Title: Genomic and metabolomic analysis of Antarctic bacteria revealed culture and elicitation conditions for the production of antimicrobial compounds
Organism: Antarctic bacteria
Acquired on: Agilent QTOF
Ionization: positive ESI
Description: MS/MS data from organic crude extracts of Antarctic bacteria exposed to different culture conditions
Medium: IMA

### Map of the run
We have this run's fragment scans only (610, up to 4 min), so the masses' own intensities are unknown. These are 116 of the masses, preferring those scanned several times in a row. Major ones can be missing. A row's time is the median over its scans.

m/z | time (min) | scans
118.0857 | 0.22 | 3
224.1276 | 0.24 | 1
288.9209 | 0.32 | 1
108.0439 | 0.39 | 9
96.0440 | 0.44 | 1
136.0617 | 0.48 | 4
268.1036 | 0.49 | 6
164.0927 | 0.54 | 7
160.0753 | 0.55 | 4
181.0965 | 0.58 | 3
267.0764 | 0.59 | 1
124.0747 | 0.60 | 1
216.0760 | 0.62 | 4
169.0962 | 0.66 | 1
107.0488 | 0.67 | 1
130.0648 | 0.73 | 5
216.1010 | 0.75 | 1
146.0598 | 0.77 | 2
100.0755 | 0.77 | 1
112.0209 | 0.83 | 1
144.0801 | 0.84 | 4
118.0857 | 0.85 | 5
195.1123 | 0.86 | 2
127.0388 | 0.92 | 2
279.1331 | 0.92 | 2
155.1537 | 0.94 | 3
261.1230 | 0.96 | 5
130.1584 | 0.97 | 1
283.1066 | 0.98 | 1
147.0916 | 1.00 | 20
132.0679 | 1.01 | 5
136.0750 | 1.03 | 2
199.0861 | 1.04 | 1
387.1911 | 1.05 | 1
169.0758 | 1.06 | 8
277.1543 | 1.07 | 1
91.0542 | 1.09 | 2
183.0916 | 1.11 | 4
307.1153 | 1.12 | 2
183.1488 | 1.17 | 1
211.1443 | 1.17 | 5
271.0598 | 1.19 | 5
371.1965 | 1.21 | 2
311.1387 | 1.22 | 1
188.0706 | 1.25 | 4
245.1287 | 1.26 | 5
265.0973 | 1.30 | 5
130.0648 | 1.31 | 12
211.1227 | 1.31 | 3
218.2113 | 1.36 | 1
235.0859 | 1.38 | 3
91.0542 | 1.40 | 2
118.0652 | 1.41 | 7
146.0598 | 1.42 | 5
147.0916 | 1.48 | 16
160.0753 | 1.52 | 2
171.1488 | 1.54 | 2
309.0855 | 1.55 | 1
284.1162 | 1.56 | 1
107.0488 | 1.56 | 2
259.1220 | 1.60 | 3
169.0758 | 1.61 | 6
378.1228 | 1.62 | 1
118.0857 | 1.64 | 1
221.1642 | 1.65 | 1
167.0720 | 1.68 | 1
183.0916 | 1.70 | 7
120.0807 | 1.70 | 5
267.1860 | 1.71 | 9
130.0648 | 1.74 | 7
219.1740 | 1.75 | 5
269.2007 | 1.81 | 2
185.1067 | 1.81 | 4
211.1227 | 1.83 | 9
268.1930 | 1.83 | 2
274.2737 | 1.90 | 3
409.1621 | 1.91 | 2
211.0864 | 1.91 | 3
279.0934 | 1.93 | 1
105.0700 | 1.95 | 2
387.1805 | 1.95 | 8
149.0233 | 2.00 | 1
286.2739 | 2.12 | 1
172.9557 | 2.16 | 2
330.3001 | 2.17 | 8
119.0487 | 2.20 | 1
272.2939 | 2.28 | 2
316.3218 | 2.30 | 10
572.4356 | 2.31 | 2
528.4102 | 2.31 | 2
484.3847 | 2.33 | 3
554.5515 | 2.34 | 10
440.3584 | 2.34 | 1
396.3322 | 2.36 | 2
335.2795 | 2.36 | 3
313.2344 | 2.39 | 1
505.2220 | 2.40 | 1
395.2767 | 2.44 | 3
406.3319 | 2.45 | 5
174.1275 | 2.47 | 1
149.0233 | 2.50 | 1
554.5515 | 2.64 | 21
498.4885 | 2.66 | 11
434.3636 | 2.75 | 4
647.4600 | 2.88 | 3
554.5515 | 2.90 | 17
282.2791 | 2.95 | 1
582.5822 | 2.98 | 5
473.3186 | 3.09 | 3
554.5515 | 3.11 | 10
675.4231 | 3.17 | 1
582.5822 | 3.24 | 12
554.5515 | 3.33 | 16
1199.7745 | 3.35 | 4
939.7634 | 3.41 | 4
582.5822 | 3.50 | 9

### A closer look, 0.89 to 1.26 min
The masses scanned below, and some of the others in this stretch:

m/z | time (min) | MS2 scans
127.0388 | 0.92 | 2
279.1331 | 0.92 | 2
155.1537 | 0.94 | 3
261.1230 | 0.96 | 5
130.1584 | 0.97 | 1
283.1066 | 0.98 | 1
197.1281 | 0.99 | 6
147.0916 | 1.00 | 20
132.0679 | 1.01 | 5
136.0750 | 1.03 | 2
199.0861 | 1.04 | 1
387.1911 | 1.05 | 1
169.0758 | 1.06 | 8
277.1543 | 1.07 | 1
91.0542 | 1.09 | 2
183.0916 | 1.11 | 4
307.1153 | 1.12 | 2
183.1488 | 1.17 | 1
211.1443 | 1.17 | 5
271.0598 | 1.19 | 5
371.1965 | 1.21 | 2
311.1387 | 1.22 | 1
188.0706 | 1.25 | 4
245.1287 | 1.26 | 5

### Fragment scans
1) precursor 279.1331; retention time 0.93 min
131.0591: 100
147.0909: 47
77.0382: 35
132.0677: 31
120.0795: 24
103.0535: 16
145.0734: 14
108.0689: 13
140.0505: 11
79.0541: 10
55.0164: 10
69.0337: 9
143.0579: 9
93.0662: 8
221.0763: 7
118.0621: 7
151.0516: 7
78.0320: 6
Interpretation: Likely alpha-ribazole, Cc1cc2ncn(C3OC(CO)C(O)C3O)c2cc1C (C14H18N2O4, [M+H]+). (p = 0.73). Likely class: Nucleoside and nucleotide analogues.
Structure candidates for C14H18N2O4 [M+H]+, most likely first: alpha-ribazole, Cc1cc2ncn(C3OC(CO)C(O)C3O)c2cc1C: 0.73; 2-(5,6-dimethylbenzimidazol-1-yl)oxane-3,4,5-triol, Cc1cc2ncn(C3OCC(O)C(O)C3O)c2cc1C: 0.04; none of these: 0.23
Annotated peaks: m/z 55.0164 C3H3O+; m/z 69.0337 C4H5O+; m/z 77.0382 C6H5+ phenyl; m/z 78.0320 C5H4N+; m/z 79.0541 C6H7+; m/z 93.0662 C2H9N2O2+ (loss of C12H10O2); m/z 103.0535 C8H7+ (loss of C6H12N2O4); m/z 120.0795 C8H10N+ (loss of C6H9NO4); m/z 131.0591 C8H7N2+ (loss of C6H12O4); m/z 140.0505 C10H6N+; m/z 147.0909 C9H11N2+ (loss of C5H8O4)

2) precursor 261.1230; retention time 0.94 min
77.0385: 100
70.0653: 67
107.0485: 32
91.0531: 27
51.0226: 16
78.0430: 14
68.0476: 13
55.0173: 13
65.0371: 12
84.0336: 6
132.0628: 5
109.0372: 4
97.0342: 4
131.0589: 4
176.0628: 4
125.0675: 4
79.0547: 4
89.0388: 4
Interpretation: [M+H]+ of C14H16N2O3; a weak lead is cyclo(tyrosyl-prolyl), O=C1NC(Cc2ccc(O)cc2)C(=O)N2CCCC12 or something close to it. (p = 0.70). Likely class: Carboxylic acids and derivatives.
Annotated peaks: m/z 51.0226 C4H3+; m/z 55.0173 C3H3O+; m/z 65.0371 C5H5+ (loss of C9H12N2O3); m/z 70.0653 C4H8N+ (loss of C10H9NO3); m/z 77.0385 C6H5+ (loss of C8H12N2O3); m/z 91.0531 C7H7+ (loss of C7H10N2O3); m/z 107.0485 C7H7O+ (loss of C7H10N2O2); m/z 131.0589 C8H7N2+ (loss of C6H10O3)

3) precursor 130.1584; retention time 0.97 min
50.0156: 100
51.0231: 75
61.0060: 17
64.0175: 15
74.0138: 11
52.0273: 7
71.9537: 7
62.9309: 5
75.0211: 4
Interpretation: Ion formula C8H20N+; adduct and structure open.

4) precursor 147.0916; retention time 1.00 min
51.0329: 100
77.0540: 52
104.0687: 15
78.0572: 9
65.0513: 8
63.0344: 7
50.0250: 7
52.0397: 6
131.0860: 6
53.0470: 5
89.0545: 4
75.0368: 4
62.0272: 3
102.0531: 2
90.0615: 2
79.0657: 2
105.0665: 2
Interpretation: Ion formula C9H11N2+; adduct and structure open. A better scan would help confirm this. Some main peaks are unassigned, so the spectrum may be mixed.

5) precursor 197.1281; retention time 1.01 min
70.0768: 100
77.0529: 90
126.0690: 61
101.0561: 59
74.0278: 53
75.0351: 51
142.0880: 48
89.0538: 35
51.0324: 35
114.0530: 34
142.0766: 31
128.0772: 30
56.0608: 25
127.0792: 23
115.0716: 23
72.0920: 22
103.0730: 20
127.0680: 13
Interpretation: Tentative composition C10H17N2O2+. A better scan would help confirm this. Some main peaks are unassigned, so the spectrum may be mixed.

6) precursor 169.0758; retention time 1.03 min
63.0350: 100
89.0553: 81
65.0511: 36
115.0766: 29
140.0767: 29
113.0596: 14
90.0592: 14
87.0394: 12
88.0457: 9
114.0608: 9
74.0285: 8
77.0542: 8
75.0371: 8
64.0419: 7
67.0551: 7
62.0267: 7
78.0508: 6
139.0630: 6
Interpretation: Ion formula C11H9N2+; adduct and structure open. A better scan would help confirm this. Some main peaks are unassigned, so the spectrum may be mixed.

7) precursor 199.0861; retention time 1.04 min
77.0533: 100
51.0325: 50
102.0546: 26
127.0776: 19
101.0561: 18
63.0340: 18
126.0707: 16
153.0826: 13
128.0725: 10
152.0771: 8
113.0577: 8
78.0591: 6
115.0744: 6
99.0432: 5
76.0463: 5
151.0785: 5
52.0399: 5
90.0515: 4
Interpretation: Ion formula C12H11N2O+; adduct and structure open. A better scan would help confirm this. Some main peaks are unassigned, so the spectrum may be mixed.

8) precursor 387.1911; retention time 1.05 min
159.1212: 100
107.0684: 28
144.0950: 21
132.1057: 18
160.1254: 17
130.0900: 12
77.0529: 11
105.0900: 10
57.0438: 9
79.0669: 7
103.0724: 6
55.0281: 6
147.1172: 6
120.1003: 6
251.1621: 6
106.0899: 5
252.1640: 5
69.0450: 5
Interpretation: Low-mass fragments fit 147.1172 C11H15+, 120.1003 C5H14NO2+, 107.0684 C4H11O3+, 105.0900 C5H13O2+, 69.0450 C3H5N2+, 57.0438 C2H5N2+, 55.0281 C2H3N2+. No formula scored well. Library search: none.

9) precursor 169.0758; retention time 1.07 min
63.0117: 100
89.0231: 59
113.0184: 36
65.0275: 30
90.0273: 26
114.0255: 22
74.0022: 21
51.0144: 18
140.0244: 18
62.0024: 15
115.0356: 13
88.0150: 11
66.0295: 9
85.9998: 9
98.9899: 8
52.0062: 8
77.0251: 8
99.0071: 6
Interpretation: Ion formula C11H9N2+; adduct and structure open. A better scan would help confirm this. Some main peaks are unassigned, so the spectrum may be mixed.

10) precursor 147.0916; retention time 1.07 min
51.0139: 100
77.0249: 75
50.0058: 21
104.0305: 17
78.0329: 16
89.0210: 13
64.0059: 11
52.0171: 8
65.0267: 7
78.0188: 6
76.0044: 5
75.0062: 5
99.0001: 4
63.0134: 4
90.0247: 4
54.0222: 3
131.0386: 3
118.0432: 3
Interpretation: Tentative composition C9H11N2+. This ion alone may not settle the call. Some main peaks are unassigned, so the spectrum may be mixed.

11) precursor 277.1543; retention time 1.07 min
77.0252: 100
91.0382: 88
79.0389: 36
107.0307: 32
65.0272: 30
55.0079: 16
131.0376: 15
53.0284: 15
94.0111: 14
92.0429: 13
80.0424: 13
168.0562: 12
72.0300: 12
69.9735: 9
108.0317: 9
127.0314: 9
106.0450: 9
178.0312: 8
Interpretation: [M+H]+ of C15H20N2O3; a weak lead is Cyclo(Tyr-Leu), CC(C)CC1NC(=O)C(Cc2ccc(O)cc2)NC1=O or something close to it. A better scan would help confirm this. (p = 0.69).
Annotated peaks: m/z 79.0389 C2H7O3+ (loss of C13H14N2); m/z 91.0382 C3H7O3+ (loss of C12H14N2)

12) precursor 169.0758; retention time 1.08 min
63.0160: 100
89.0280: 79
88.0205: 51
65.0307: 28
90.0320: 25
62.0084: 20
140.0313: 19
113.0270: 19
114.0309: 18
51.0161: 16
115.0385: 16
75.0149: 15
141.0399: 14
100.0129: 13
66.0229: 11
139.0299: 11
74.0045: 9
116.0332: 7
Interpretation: Ion formula C11H9N2+; adduct and structure open. A better scan would help confirm this. Some main peaks are unassigned, so the spectrum may be mixed.

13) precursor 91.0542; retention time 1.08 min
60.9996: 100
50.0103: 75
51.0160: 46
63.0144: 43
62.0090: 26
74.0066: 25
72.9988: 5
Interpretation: Ion formula C7H7+; adduct and structure open. A better scan would help confirm this. Some main peaks are unassigned, so the spectrum may be mixed.

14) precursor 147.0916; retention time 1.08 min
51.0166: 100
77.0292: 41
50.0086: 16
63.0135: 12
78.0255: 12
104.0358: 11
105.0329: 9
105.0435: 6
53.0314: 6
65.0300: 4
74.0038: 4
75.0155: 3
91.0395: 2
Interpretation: Ion formula C9H11N2+; adduct and structure open. A better scan would help confirm this. Some main peaks are unassigned, so the spectrum may be mixed.

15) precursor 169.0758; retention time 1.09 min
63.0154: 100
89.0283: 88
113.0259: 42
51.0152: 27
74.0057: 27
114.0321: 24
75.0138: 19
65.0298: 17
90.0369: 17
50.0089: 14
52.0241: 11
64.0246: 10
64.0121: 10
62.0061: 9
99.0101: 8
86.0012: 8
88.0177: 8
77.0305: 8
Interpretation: Ion formula C11H9N2+; adduct and structure open. A better scan would help confirm this. Some main peaks are unassigned, so the spectrum may be mixed.

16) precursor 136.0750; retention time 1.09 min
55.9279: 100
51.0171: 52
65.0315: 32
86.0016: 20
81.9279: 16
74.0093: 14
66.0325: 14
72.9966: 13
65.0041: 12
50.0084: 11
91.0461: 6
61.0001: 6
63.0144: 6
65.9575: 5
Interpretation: Tentative composition C8H10NO+. Some main peaks are unassigned, so the spectrum may be mixed.

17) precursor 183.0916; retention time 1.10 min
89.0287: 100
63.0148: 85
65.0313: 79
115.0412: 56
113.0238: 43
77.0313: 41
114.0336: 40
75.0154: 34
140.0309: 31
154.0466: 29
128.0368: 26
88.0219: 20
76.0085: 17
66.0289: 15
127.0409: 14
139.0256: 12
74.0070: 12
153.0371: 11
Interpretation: Tentative composition C12H11N2+. A better scan would help confirm this. Some main peaks are unassigned, so the spectrum may be mixed.

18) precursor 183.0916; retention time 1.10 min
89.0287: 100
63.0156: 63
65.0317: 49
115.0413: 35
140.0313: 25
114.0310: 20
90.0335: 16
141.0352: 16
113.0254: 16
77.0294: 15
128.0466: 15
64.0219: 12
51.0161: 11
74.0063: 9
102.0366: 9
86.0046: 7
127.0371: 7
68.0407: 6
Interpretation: Tentative composition C12H11N2+. A better scan would help confirm this. Some main peaks are unassigned, so the spectrum may be mixed.

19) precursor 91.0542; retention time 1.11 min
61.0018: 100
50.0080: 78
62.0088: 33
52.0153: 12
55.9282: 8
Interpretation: Ion formula C7H7+; adduct and structure open. A better scan would help confirm this. Some main peaks are unassigned, so the spectrum may be mixed.

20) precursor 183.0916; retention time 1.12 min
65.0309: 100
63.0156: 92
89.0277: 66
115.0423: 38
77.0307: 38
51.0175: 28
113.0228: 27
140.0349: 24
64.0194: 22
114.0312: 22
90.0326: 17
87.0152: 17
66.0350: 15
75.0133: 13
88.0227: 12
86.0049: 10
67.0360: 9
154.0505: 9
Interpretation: Tentative composition C12H11N2+. A better scan would help confirm this. Some main peaks are unassigned, so the spectrum may be mixed.

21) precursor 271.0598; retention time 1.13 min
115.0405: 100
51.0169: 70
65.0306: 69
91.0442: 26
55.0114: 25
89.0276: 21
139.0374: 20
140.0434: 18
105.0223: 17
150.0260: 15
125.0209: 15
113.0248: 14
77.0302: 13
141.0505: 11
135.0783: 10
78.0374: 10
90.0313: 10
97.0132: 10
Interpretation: Ion formula C15H11O5+; adduct and structure open. A better scan would help confirm this. Some main peaks are unassigned, so the spectrum may be mixed.

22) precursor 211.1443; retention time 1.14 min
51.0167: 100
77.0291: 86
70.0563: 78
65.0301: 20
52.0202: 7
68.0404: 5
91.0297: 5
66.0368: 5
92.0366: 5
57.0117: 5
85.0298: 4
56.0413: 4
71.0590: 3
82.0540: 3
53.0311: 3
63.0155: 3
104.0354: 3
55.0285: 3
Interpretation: Tentative composition C11H19N2O2+. A better scan would help confirm this. Some main peaks are unassigned, so the spectrum may be mixed.

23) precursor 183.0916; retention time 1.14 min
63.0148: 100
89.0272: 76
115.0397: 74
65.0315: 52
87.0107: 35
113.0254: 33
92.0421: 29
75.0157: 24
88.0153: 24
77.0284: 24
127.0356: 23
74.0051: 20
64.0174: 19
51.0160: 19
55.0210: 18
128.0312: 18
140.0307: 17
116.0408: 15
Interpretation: Tentative composition C12H11N2+. A better scan would help confirm this. Some main peaks are unassigned, so the spectrum may be mixed.

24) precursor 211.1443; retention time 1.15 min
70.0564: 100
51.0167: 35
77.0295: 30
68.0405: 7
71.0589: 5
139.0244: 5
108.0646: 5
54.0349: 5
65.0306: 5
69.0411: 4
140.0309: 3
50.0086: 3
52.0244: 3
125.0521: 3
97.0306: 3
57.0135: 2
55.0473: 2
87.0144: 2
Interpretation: Tentative composition C11H19N2O2+. A better scan would help confirm this. Some main peaks are unassigned, so the spectrum may be mixed.

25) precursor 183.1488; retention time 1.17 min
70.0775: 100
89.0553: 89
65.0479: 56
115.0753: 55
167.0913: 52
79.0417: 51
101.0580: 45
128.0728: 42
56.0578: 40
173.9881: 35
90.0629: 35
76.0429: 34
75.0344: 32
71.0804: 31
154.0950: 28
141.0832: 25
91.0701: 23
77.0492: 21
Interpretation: Tentative composition C10H19N2O+. A better scan would help confirm this. Some main peaks are unassigned, so the spectrum may be mixed.

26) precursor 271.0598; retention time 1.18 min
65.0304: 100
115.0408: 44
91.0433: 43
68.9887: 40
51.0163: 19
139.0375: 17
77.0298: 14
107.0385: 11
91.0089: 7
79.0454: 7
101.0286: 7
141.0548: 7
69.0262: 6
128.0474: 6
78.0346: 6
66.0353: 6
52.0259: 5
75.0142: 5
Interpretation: Ion formula C15H11O5+; adduct and structure open. A better scan would help confirm this. Some main peaks are unassigned, so the spectrum may be mixed.

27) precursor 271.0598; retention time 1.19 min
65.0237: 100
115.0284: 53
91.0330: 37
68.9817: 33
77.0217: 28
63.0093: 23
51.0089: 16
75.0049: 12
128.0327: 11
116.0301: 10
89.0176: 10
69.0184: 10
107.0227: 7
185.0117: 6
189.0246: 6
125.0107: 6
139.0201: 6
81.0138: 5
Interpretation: Tentative composition C15H11O5+. A better scan would help confirm this. Some main peaks are unassigned, so the spectrum may be mixed.

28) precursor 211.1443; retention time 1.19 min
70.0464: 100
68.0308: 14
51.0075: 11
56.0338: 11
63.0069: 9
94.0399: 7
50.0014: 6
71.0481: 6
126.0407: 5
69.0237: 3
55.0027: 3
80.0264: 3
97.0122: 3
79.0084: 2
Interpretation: Tentative composition C11H19N2O2+. Some main peaks are unassigned, so the spectrum may be mixed.

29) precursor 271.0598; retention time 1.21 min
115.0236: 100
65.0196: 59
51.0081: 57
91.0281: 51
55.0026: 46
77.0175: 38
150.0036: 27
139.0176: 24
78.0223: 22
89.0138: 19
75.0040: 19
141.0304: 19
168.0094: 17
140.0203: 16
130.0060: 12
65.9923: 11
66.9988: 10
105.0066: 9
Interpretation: Tentative composition C15H11O5+. A better scan would help confirm this. Some main peaks are unassigned, so the spectrum may be mixed.

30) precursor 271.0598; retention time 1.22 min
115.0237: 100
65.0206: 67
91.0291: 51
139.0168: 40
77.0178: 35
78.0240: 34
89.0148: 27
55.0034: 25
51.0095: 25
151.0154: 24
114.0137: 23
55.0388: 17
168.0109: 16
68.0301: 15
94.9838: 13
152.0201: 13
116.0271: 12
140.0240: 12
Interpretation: Tentative composition C15H11O5+. A better scan would help confirm this. Some main peaks are unassigned, so the spectrum may be mixed.

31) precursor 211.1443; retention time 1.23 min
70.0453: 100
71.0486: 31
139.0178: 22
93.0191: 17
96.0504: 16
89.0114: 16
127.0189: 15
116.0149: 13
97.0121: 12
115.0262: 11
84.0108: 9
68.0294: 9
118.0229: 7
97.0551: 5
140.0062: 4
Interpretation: Tentative composition C11H19N2O2+. A better scan would help confirm this. Some main peaks are unassigned, so the spectrum may be mixed.

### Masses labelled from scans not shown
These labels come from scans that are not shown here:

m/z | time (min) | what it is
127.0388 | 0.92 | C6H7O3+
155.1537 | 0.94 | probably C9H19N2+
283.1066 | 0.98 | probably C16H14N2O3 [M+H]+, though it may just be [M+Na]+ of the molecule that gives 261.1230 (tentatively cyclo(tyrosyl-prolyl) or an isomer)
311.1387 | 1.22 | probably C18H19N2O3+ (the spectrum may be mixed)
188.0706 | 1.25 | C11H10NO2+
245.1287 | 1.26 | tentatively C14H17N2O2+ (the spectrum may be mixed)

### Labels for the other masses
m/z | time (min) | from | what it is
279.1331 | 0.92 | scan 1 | likely alpha-ribazole, C14H18N2O4 [M+H]+
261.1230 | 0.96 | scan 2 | tentatively cyclo(tyrosyl-prolyl) or an isomer, C14H16N2O3 [M+H]+
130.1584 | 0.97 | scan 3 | probably C8H20N+
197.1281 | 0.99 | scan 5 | tentatively C10H17N2O2+ (the spectrum may be mixed)
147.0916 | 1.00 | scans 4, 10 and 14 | probably C9H11N2+ (the spectrum may be mixed)
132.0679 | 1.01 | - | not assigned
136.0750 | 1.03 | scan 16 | tentatively C8H10NO+ (the spectrum may be mixed)
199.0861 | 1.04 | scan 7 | probably C12H11N2O+ (the spectrum may be mixed)
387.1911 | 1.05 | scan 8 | not assigned
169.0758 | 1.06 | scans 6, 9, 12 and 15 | probably C11H9N2+ (the spectrum may be mixed)
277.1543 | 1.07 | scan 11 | tentatively Cyclo(Tyr-Leu) or an isomer, C15H20N2O3 [M+H]+
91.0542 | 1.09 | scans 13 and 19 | probably C7H7+ (the spectrum may be mixed)
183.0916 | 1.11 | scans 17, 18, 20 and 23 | tentatively C12H11N2+ (the spectrum may be mixed)
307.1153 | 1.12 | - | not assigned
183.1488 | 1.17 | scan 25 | tentatively C10H19N2O+ (the spectrum may be mixed)
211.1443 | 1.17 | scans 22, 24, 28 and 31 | tentatively C11H19N2O2+ (the spectrum may be mixed)
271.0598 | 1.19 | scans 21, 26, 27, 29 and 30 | probably C15H11O5+ (the spectrum may be mixed)
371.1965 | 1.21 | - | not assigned